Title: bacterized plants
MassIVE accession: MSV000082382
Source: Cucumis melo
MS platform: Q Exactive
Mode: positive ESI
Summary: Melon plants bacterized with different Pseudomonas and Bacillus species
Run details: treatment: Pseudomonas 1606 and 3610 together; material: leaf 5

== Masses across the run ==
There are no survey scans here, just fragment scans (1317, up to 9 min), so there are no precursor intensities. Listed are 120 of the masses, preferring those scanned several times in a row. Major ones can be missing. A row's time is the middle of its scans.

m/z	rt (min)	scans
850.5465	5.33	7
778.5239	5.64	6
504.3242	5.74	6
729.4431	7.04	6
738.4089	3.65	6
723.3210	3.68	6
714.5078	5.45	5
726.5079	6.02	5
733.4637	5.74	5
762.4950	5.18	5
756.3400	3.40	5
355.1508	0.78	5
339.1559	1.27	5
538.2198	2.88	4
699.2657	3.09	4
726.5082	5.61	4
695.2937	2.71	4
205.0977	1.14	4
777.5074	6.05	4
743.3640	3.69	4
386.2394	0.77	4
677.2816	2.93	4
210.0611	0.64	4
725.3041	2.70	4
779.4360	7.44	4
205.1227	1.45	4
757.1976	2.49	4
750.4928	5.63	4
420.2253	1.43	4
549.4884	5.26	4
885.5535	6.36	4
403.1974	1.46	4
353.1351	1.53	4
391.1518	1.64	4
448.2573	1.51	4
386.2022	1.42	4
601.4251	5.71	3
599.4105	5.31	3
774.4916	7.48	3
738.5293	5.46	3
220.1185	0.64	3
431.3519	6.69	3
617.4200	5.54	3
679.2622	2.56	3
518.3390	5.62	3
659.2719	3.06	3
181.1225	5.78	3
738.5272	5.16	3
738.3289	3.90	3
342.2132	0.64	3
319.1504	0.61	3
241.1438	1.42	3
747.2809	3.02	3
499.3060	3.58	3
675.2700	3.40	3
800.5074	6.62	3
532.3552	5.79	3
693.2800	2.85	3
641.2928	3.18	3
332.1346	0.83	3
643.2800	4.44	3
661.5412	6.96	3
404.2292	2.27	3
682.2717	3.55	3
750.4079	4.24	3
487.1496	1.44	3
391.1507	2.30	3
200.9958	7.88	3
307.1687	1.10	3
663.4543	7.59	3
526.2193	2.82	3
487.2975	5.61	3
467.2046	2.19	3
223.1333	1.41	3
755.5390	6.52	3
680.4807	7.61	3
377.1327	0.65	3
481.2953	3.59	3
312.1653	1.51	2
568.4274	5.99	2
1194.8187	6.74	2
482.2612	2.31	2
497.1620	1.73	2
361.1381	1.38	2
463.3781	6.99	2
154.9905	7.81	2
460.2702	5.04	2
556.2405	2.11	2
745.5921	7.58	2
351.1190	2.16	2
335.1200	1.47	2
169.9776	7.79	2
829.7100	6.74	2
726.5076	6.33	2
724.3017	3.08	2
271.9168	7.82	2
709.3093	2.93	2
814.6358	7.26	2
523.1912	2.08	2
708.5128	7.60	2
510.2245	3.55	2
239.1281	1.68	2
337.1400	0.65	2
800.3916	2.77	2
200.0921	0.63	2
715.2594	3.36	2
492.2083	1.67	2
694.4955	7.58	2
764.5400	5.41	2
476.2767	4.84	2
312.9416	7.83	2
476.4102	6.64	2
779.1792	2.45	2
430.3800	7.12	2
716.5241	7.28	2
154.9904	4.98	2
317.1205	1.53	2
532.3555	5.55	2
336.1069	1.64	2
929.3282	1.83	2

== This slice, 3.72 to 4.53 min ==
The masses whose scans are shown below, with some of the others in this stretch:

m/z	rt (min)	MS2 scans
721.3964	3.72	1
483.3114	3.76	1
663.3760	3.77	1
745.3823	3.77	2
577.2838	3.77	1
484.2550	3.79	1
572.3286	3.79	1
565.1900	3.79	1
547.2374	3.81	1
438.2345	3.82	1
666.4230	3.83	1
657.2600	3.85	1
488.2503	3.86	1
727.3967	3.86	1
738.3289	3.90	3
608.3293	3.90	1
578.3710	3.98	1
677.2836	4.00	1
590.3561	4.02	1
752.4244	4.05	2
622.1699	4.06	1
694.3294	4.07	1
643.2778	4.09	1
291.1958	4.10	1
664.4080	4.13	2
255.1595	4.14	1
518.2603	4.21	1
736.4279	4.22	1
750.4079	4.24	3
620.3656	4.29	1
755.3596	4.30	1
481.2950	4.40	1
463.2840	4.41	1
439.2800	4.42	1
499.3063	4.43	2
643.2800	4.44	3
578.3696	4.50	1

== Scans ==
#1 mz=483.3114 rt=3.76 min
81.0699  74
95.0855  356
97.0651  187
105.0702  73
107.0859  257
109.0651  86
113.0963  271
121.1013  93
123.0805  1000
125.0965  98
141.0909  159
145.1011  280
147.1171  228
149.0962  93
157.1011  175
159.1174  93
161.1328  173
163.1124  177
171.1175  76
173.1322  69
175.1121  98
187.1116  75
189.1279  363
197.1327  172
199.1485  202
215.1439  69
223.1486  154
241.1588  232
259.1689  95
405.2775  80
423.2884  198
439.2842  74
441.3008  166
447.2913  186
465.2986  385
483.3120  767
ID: Composition C30H43O5+; not identified further. Class: Steroids and steroid derivatives.
Fragment ions:
m/z 81.0699 C6H9+
m/z 95.0855 C7H11+
m/z 97.0651 C6H9O+
m/z 105.0702 C8H9+
m/z 107.0859 C8H11+
m/z 109.0651 C7H9O+
m/z 113.0963 C7H13O+
m/z 121.1013 C9H13+
m/z 123.0805 C8H11O+
m/z 125.0965 C8H13O+
m/z 141.0909 C8H13O2+
m/z 145.1011 C11H13+
m/z 147.1171 C11H15+
m/z 149.0962 C10H13O+
m/z 157.1011 C12H13+
m/z 159.1174 C12H15+
m/z 161.1328 C12H17+
m/z 163.1124 C11H15O+
m/z 171.1175 C13H15+
m/z 173.1322 C13H17+
m/z 175.1121 C12H15O+
m/z 187.1116 C13H15O+
m/z 189.1279 C13H17O+
m/z 197.1327 C15H17+
m/z 199.1485 C15H19+
m/z 215.1439 C15H19O+
m/z 223.1486 C17H19+
m/z 241.1588 C17H21O+
m/z 259.1689 C17H23O2+
m/z 423.2884 C28H39O3+ (loss of C2H4O2)
m/z 439.2842 C28H39O4+ (loss of C2H4O)
m/z 441.3008 C28H41O4+ (loss of C2H2O)
m/z 447.2913 C30H39O3+ (loss of 2 H2O)
m/z 483.3120 C30H43O5+ (precursor)
Candidates, with the chance of each:
Cucurbitacin R, CC(C)(O)CCC(=O)C(C)(O)C1C(O)CC2(C)C3CC=C4C(CC(O)C(=O)C4(C)C)C3(C)C(=O)CC12C as [M+H-2H2O]+ 0.22
CC(C)C=CC(=O)C(C)(O)C1C(O)CC2(C)C3CC=C4C(CC(O)C(=O)C4(C)C)C3(C)C(=O)CC12C as [M+H-H2O]+ 0.08
other 0.70

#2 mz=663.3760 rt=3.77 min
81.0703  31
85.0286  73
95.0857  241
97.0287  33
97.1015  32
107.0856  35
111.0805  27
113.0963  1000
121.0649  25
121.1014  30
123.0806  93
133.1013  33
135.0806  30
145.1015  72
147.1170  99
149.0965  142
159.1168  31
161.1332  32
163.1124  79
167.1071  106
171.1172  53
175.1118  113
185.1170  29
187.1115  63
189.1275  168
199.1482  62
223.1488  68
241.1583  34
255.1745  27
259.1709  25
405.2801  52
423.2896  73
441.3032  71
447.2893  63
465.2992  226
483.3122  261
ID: Composition C36H55O11+; not identified further. Class: Steroids and steroid derivatives.
Fragment ions:
m/z 85.0286 C4H5O2+
m/z 95.0857 C7H11+
m/z 113.0963 C7H13O+
m/z 123.0806 C8H11O+
m/z 145.1015 C11H13+
m/z 147.1170 C11H15+
m/z 149.0965 C10H13O+
m/z 163.1124 C11H15O+
m/z 167.1071 C10H15O2+
m/z 171.1172 C13H15+
m/z 175.1118 C12H15O+
m/z 187.1115 C13H15O+
m/z 189.1275 C13H17O+
m/z 199.1482 C15H19+
m/z 223.1488 C17H19+
m/z 405.2801 C28H37O2+
m/z 423.2896 C28H39O3+
m/z 465.2992 C30H41O4+
m/z 483.3122 C30H43O5+

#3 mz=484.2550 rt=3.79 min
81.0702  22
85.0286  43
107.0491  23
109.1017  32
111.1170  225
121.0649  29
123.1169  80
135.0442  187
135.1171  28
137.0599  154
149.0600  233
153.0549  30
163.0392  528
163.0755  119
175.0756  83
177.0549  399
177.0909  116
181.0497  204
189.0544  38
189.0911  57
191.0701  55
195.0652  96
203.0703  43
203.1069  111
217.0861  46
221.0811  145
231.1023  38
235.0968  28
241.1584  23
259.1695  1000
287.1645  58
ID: Ion C24H38NO9+, likely [M+NH4]+ of C24H34O9; structure open.
Fragment ions:
m/z 85.0286 C4H5O2+
m/z 111.1170 C8H15+
m/z 123.1169 C9H15+
m/z 135.0442 C8H7O2+
m/z 137.0599 C8H9O2+
m/z 149.0600 C9H9O2+
m/z 163.0392 C9H7O3+
m/z 163.0755 C10H11O2+
m/z 175.0756 C11H11O2+
m/z 177.0549 C10H9O3+
m/z 177.0909 C11H13O2+
m/z 181.0497 C9H9O4+
m/z 189.0911 C12H13O2+
m/z 191.0701 C11H11O3+
m/z 195.0652 C10H11O4+
m/z 203.0703 C12H11O3+
m/z 203.1069 C13H15O2+
m/z 217.0861 C13H13O3+
m/z 221.0811 C12H13O4+
m/z 259.1695 C17H23O2+
m/z 287.1645 C18H23O3+

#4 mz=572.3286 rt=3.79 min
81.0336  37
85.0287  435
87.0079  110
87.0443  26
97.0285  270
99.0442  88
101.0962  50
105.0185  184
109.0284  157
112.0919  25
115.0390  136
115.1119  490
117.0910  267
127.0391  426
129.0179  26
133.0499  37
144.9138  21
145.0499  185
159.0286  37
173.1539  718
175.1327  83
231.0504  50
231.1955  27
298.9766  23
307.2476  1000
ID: Ion C25H50NO13+, likely [M+NH4]+ of C25H46O13; structure open.
Fragment ions:
m/z 85.0287 C4H5O2+
m/z 87.0079 C3H3O3+
m/z 97.0285 C5H5O2+
m/z 99.0442 C5H7O2+
m/z 101.0962 C6H13O+
m/z 105.0185 C3H5O4+
m/z 109.0284 C6H5O2+
m/z 115.0390 C5H7O3+
m/z 115.1119 C7H15O+
m/z 117.0910 C6H13O2+
m/z 127.0391 C6H7O3+
m/z 145.0499 C6H9O4+
m/z 173.1539 C10H21O2+
m/z 175.1327 C9H19O3+
m/z 231.0504 C9H11O7+
m/z 307.2476 C16H35O5+

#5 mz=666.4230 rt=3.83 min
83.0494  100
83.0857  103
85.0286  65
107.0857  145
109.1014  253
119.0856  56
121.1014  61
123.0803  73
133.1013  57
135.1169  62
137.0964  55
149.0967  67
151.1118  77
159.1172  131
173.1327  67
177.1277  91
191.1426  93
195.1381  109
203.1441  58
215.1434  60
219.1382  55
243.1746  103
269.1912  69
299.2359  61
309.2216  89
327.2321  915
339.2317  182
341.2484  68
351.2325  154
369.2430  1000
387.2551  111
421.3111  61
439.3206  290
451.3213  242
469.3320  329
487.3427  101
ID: Ion C36H60NO10+, likely [M+NH4]+ of C36H56O10; structure open.
Fragment ions:
m/z 83.0494 C5H7O+
m/z 83.0857 C6H11+
m/z 85.0286 C4H5O2+
m/z 107.0857 C8H11+
m/z 109.1014 C8H13+
m/z 119.0856 C9H11+
m/z 121.1014 C9H13+
m/z 123.0803 C8H11O+
m/z 133.1013 C10H13+
m/z 135.1169 C10H15+
m/z 137.0964 C9H13O+
m/z 149.0967 C10H13O+
m/z 151.1118 C10H15O+
m/z 159.1172 C12H15+
m/z 173.1327 C13H17+
m/z 177.1277 C12H17O+
m/z 191.1426 C13H19O+
m/z 195.1381 C12H19O2+
m/z 203.1441 C14H19O+
m/z 215.1434 C15H19O+
m/z 219.1382 C14H19O2+
m/z 243.1746 C17H23O+
m/z 269.1912 C19H25O+
m/z 309.2216 C22H29O+
m/z 327.2321 C22H31O2+
m/z 339.2317 C23H31O2+
m/z 341.2484 C23H33O2+
m/z 351.2325 C24H31O2+
m/z 369.2430 C24H33O3+
m/z 439.3206 C29H43O3+
m/z 469.3320 C30H45O4+
m/z 487.3427 C30H47O5+

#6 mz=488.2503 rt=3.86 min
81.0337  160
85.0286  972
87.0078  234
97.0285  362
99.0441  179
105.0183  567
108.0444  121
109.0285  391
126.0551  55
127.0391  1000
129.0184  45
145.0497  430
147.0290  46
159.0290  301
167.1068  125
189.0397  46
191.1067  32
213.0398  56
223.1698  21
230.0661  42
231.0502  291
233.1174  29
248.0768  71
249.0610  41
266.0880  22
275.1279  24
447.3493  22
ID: Ion C23H38NO10+, likely [M+NH4]+ of C23H34O10; structure open.
Fragment ions:
m/z 81.0337 C5H5O+
m/z 85.0286 C4H5O2+
m/z 87.0078 C3H3O3+
m/z 97.0285 C5H5O2+
m/z 99.0441 C5H7O2+
m/z 105.0183 C3H5O4+
m/z 109.0285 C6H5O2+
m/z 127.0391 C6H7O3+
m/z 129.0184 C5H5O4+
m/z 145.0497 C6H9O4+
m/z 147.0290 C5H7O5+
m/z 159.0290 C6H7O5+
m/z 167.1068 C10H15O2+
m/z 189.0397 C7H9O6+
m/z 213.0398 C9H9O6+
m/z 230.0661 C9H12NO6+
m/z 231.0502 C9H11O7+
m/z 248.0768 C9H14NO7+
m/z 249.0610 C9H13O8+
Candidates for C23H34O10 [M+NH4]+, with the chance of each:
CC(C)(C)c1cc(OC2OC(COC(=O)CC(=O)O)C(O)C(O)C2O)cc(C(C)(C)C)c1O (in silico) 0.10
other 0.90

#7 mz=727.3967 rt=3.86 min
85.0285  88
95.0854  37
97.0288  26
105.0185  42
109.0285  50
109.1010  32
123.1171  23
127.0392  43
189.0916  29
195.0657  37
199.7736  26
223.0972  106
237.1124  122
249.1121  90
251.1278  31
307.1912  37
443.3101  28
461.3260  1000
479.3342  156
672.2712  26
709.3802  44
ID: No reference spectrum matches. Formula candidates: C43H55N2O8+, score 0.18. By mass alone: 85.0285 C4H5O2+.

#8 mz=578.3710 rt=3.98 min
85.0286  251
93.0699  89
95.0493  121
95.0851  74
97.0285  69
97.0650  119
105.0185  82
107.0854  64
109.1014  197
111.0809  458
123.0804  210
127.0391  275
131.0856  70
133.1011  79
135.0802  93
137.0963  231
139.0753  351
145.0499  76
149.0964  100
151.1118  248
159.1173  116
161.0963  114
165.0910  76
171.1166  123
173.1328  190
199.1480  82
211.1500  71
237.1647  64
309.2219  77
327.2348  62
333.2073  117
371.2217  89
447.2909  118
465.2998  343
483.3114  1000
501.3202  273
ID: Formula C32H48O8, ion [M+NH4]+. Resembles Cucurbitacin q1 (CC(=O)OC(C)(C)C=CC(=O)C(C)(O)C1C(O)CC2(C)C3CC=C4C(CC(O)C(O)C4(C)C)C3(C)C(=O)CC12C) but not peak for peak; possibly an isomer. (Lipids and lipid-like molecules / Steroids and steroid derivatives).
Fragment ions:
m/z 93.0699 C7H9+
m/z 95.0493 C6H7O+
m/z 95.0851 C7H11+
m/z 97.0650 C6H9O+
m/z 107.0854 C8H11+
m/z 109.1014 C8H13+
m/z 111.0809 C7H11O+
m/z 123.0804 C8H11O+
m/z 131.0856 C10H11+
m/z 133.1011 C10H13+
m/z 135.0802 C9H11O+
m/z 137.0963 C9H13O+
m/z 139.0753 C8H11O2+
m/z 149.0964 C10H13O+
m/z 151.1118 C10H15O+
m/z 159.1173 C12H15+
m/z 161.0963 C11H13O+
m/z 171.1166 C13H15+
m/z 173.1328 C13H17+
m/z 333.2073 C20H29O4+
m/z 447.2909 C30H39O3+
m/z 465.2998 C30H41O4+
m/z 483.3114 C30H43O5+
m/z 501.3202 C30H45O6+ (loss of C2H7NO2)

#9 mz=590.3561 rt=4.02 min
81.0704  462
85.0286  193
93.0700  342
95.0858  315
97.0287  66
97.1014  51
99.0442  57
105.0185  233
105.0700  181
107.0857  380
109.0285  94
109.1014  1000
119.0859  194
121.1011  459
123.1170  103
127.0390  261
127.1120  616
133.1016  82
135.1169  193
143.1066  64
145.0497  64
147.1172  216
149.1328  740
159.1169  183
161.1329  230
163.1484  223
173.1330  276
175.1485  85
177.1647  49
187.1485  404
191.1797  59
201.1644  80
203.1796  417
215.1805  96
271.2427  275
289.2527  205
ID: Ion C29H52NO11+, likely [M+NH4]+ of C29H48O11; structure open.
Fragment ions:
m/z 81.0704 C6H9+
m/z 85.0286 C4H5O2+
m/z 93.0700 C7H9+
m/z 95.0858 C7H11+
m/z 97.0287 C5H5O2+
m/z 97.1014 C7H13+
m/z 99.0442 C5H7O2+
m/z 105.0185 C3H5O4+
m/z 105.0700 C8H9+
m/z 107.0857 C8H11+
m/z 109.0285 C6H5O2+
m/z 109.1014 C8H13+
m/z 119.0859 C9H11+
m/z 121.1011 C9H13+
m/z 123.1170 C9H15+
m/z 127.0390 C6H7O3+
m/z 127.1120 C8H15O+
m/z 133.1016 C10H13+
m/z 135.1169 C10H15+
m/z 143.1066 C8H15O2+
m/z 145.0497 C6H9O4+
m/z 147.1172 C11H15+
m/z 149.1328 C11H17+
m/z 159.1169 C12H15+
m/z 161.1329 C12H17+
m/z 163.1484 C12H19+
m/z 173.1330 C13H17+
m/z 175.1485 C13H19+
m/z 177.1647 C13H21+
m/z 187.1485 C14H19+
m/z 191.1797 C14H23+
m/z 201.1644 C15H21+
m/z 203.1796 C15H23+
m/z 215.1805 C16H23+
m/z 271.2427 C20H31+
m/z 289.2527 C20H33O+

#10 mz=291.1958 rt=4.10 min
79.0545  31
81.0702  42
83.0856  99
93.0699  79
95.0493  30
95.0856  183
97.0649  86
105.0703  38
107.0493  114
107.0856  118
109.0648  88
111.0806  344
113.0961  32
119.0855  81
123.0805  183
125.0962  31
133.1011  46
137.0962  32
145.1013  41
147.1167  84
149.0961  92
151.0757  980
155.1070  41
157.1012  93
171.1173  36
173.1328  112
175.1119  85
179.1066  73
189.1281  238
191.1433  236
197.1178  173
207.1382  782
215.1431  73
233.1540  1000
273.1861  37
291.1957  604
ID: Composition C18H27O3+; not identified further.
Fragment ions:
m/z 81.0702 C6H9+
m/z 83.0856 C6H11+
m/z 93.0699 C7H9+
m/z 95.0856 C7H11+
m/z 97.0649 C6H9O+
m/z 107.0493 C7H7O+
m/z 107.0856 C8H11+
m/z 109.0648 C7H9O+
m/z 111.0806 C7H11O+
m/z 119.0855 C9H11+
m/z 123.0805 C8H11O+
m/z 133.1011 C10H13+
m/z 145.1013 C11H13+
m/z 147.1167 C11H15+
m/z 149.0961 C10H13O+
m/z 151.0757 C9H11O2+
m/z 155.1070 C9H15O2+
m/z 157.1012 C12H13+
m/z 173.1328 C13H17+
m/z 175.1119 C12H15O+
m/z 179.1066 C11H15O2+
m/z 189.1281 C13H17O+
m/z 191.1433 C13H19O+
m/z 197.1178 C11H17O3+ (loss of C7H10)
m/z 207.1382 C13H19O2+ (loss of C5H8O)
m/z 215.1431 C15H19O+ (loss of C3H8O2)
m/z 233.1540 C15H21O2+ (loss of C3H6O)
m/z 291.1957 C18H27O3+ (precursor)

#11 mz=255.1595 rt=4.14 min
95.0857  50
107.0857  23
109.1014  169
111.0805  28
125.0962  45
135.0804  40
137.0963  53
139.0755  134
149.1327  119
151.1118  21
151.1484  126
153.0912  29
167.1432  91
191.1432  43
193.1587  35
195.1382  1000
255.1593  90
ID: Composition C14H23O4+; not identified further.
Fragment ions:
m/z 95.0857 C7H11+
m/z 109.1014 C8H13+
m/z 125.0962 C8H13O+
m/z 137.0963 C9H13O+
m/z 139.0755 C8H11O2+
m/z 149.1327 C11H17+
m/z 151.1484 C11H19+
m/z 167.1432 C11H19O+ (loss of C3H4O3)
m/z 191.1432 C13H19O+ (loss of CH2O2 + H2O)
m/z 195.1382 C12H19O2+ (loss of C2H4O2)
m/z 255.1593 C14H23O4+ (precursor)

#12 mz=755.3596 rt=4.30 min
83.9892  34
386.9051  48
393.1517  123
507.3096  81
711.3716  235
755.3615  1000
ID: Ion C39H56NaO13+, likely [M+Na]+ of C39H56O13; structure open. A better scan would help confirm this.
Fragment ions:
m/z 393.1517 C18H26NaO8+
m/z 711.3716 C38H56NaO11+ (loss of CO2)
m/z 755.3615 C39H56NaO13+ (precursor)

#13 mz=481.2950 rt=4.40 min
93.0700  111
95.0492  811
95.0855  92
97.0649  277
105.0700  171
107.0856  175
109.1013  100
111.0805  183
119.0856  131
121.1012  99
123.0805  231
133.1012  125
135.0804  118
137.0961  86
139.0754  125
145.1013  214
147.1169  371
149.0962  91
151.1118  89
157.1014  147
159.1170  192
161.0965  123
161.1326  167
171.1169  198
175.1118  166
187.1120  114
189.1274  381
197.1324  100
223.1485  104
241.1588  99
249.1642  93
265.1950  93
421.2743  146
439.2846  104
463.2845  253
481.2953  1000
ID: Composition C30H41O5+; not identified further. Class: Steroids and steroid derivatives.
Fragment ions:
m/z 93.0700 C7H9+
m/z 95.0492 C6H7O+
m/z 95.0855 C7H11+
m/z 97.0649 C6H9O+
m/z 105.0700 C8H9+
m/z 107.0856 C8H11+
m/z 109.1013 C8H13+
m/z 111.0805 C7H11O+
m/z 119.0856 C9H11+
m/z 121.1012 C9H13+
m/z 123.0805 C8H11O+
m/z 133.1012 C10H13+
m/z 135.0804 C9H11O+
m/z 137.0961 C9H13O+
m/z 139.0754 C8H11O2+
m/z 145.1013 C11H13+
m/z 147.1169 C11H15+
m/z 149.0962 C10H13O+
m/z 151.1118 C10H15O+
m/z 157.1014 C12H13+
m/z 159.1170 C12H15+
m/z 161.0965 C11H13O+
m/z 161.1326 C12H17+
m/z 171.1169 C13H15+
m/z 175.1118 C12H15O+
m/z 187.1120 C13H15O+
m/z 189.1274 C13H17O+
m/z 197.1324 C15H17+
m/z 223.1485 C17H19+
m/z 241.1588 C17H21O+
m/z 249.1642 C19H21+
m/z 265.1950 C20H25+
m/z 421.2743 C28H37O3+ (loss of C2H4O2)
m/z 439.2846 C28H39O4+ (loss of C2H2O)
m/z 463.2845 C30H39O4+ (loss of H2O)
m/z 481.2953 C30H41O5+ (precursor)

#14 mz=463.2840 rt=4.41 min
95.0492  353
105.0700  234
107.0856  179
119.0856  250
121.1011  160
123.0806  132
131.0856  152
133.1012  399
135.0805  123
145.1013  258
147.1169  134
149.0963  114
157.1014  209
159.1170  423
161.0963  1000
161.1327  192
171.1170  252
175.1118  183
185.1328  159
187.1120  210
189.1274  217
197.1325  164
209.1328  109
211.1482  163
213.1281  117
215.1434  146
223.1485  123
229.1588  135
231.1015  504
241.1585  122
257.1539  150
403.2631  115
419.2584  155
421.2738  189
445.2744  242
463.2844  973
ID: Composition C30H39O4+; not identified further.
Fragment ions:
m/z 95.0492 C6H7O+
m/z 105.0700 C8H9+
m/z 107.0856 C8H11+
m/z 119.0856 C9H11+
m/z 121.1011 C9H13+
m/z 123.0806 C8H11O+
m/z 131.0856 C10H11+
m/z 133.1012 C10H13+
m/z 135.0805 C9H11O+
m/z 145.1013 C11H13+
m/z 147.1169 C11H15+
m/z 149.0963 C10H13O+
m/z 157.1014 C12H13+
m/z 159.1170 C12H15+
m/z 161.0963 C11H13O+
m/z 161.1327 C12H17+
m/z 171.1170 C13H15+
m/z 175.1118 C12H15O+
m/z 185.1328 C14H17+
m/z 187.1120 C13H15O+
m/z 189.1274 C13H17O+
m/z 197.1325 C15H17+
m/z 209.1328 C16H17+
m/z 211.1482 C16H19+
m/z 213.1281 C15H17O+
m/z 215.1434 C15H19O+
m/z 223.1485 C17H19+
m/z 229.1588 C16H21O+
m/z 231.1015 C14H15O3+
m/z 241.1585 C17H21O+
m/z 257.1539 C17H21O2+
m/z 403.2631 C28H35O2+ (loss of C2H4O2)
m/z 419.2584 C28H35O3+ (loss of C2H4O)
m/z 421.2738 C28H37O3+ (loss of C2H2O)
m/z 445.2744 C30H37O3+ (loss of H2O)
m/z 463.2844 C30H39O4+ (precursor)

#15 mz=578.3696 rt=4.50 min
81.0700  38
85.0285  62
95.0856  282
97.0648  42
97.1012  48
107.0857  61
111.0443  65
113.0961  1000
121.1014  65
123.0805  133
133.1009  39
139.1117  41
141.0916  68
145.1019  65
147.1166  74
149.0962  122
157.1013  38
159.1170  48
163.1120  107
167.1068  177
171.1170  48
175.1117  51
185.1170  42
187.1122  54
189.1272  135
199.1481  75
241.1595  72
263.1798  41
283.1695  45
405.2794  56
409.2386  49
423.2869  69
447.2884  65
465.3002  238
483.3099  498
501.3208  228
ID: Level 3: C32H48O8 | [M+NH4]+ | Dihydrocucurbitacin b or isomer | CC(=O)OC(C)(C)CCC(=O)C(C)(O)C1C(O)CC2(C)C3CC=C4C(CC(O)C(=O)C4(C)C)C3(C)C(=O)CC12C. Class: Lipids and lipid-like molecules / Steroids and steroid derivatives.
Fragment ions:
m/z 81.0700 C6H9+
m/z 95.0856 C7H11+
m/z 97.0648 C6H9O+
m/z 97.1012 C7H13+
m/z 107.0857 C8H11+
m/z 111.0443 C6H7O2+
m/z 113.0961 C7H13O+
m/z 121.1014 C9H13+
m/z 123.0805 C8H11O+
m/z 133.1009 C10H13+
m/z 139.1117 C9H15O+
m/z 141.0916 C8H13O2+
m/z 145.1019 C11H13+
m/z 147.1166 C11H15+
m/z 149.0962 C10H13O+
m/z 157.1013 C12H13+
m/z 159.1170 C12H15+
m/z 163.1120 C11H15O+
m/z 167.1068 C10H15O2+
m/z 171.1170 C13H15+
m/z 175.1117 C12H15O+
m/z 185.1170 C10H17O3+
m/z 187.1122 C13H15O+
m/z 189.1272 C13H17O+
m/z 199.1481 C15H19+
m/z 447.2884 C30H39O3+
m/z 465.3002 C30H41O4+
m/z 483.3099 C30H43O5+
m/z 501.3208 C30H45O6+ (loss of C2H7NO2)

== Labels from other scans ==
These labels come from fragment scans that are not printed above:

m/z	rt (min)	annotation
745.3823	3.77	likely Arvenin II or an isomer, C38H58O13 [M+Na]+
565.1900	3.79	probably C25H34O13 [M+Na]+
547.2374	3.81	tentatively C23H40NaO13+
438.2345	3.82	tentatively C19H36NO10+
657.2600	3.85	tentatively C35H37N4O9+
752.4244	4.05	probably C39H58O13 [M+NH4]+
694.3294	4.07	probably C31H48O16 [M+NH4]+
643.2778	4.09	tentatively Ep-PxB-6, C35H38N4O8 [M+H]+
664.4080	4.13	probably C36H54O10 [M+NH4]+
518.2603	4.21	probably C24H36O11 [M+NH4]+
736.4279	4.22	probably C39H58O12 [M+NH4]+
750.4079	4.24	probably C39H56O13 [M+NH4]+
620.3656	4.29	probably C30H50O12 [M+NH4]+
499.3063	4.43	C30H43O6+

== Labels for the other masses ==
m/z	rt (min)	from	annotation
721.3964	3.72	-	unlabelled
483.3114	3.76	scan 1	C30H43O5+
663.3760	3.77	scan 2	C36H55O11+
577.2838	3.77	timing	probably [M+Na]+ of the molecule that gives 572.3286 (C25H46O13)
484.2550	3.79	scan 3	probably C24H34O9 [M+NH4]+
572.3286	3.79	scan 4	probably C25H46O13 [M+NH4]+
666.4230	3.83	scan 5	probably C36H56O10 [M+NH4]+
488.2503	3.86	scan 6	probably C23H34O10 [M+NH4]+
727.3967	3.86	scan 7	unlabelled
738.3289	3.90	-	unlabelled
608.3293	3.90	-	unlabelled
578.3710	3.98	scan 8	tentatively Cucurbitacin q1 or an isomer, C32H48O8 [M+NH4]+
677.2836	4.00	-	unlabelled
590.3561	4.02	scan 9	probably C29H48O11 [M+NH4]+
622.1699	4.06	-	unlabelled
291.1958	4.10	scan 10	C18H27O3+
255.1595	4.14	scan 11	C14H23O4+
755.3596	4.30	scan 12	probably C39H56O13 [M+Na]+
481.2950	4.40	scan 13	C30H41O5+
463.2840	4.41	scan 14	C30H39O4+
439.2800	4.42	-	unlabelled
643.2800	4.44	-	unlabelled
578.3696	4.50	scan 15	tentatively Dihydrocucurbitacin b or an isomer, C32H48O8 [M+NH4]+

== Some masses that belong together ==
- At 3.79 min, 2 masses probably come from one molecule, C25H46O13: 572.3286 [M+NH4]+ and 577.2838 [M+Na]+.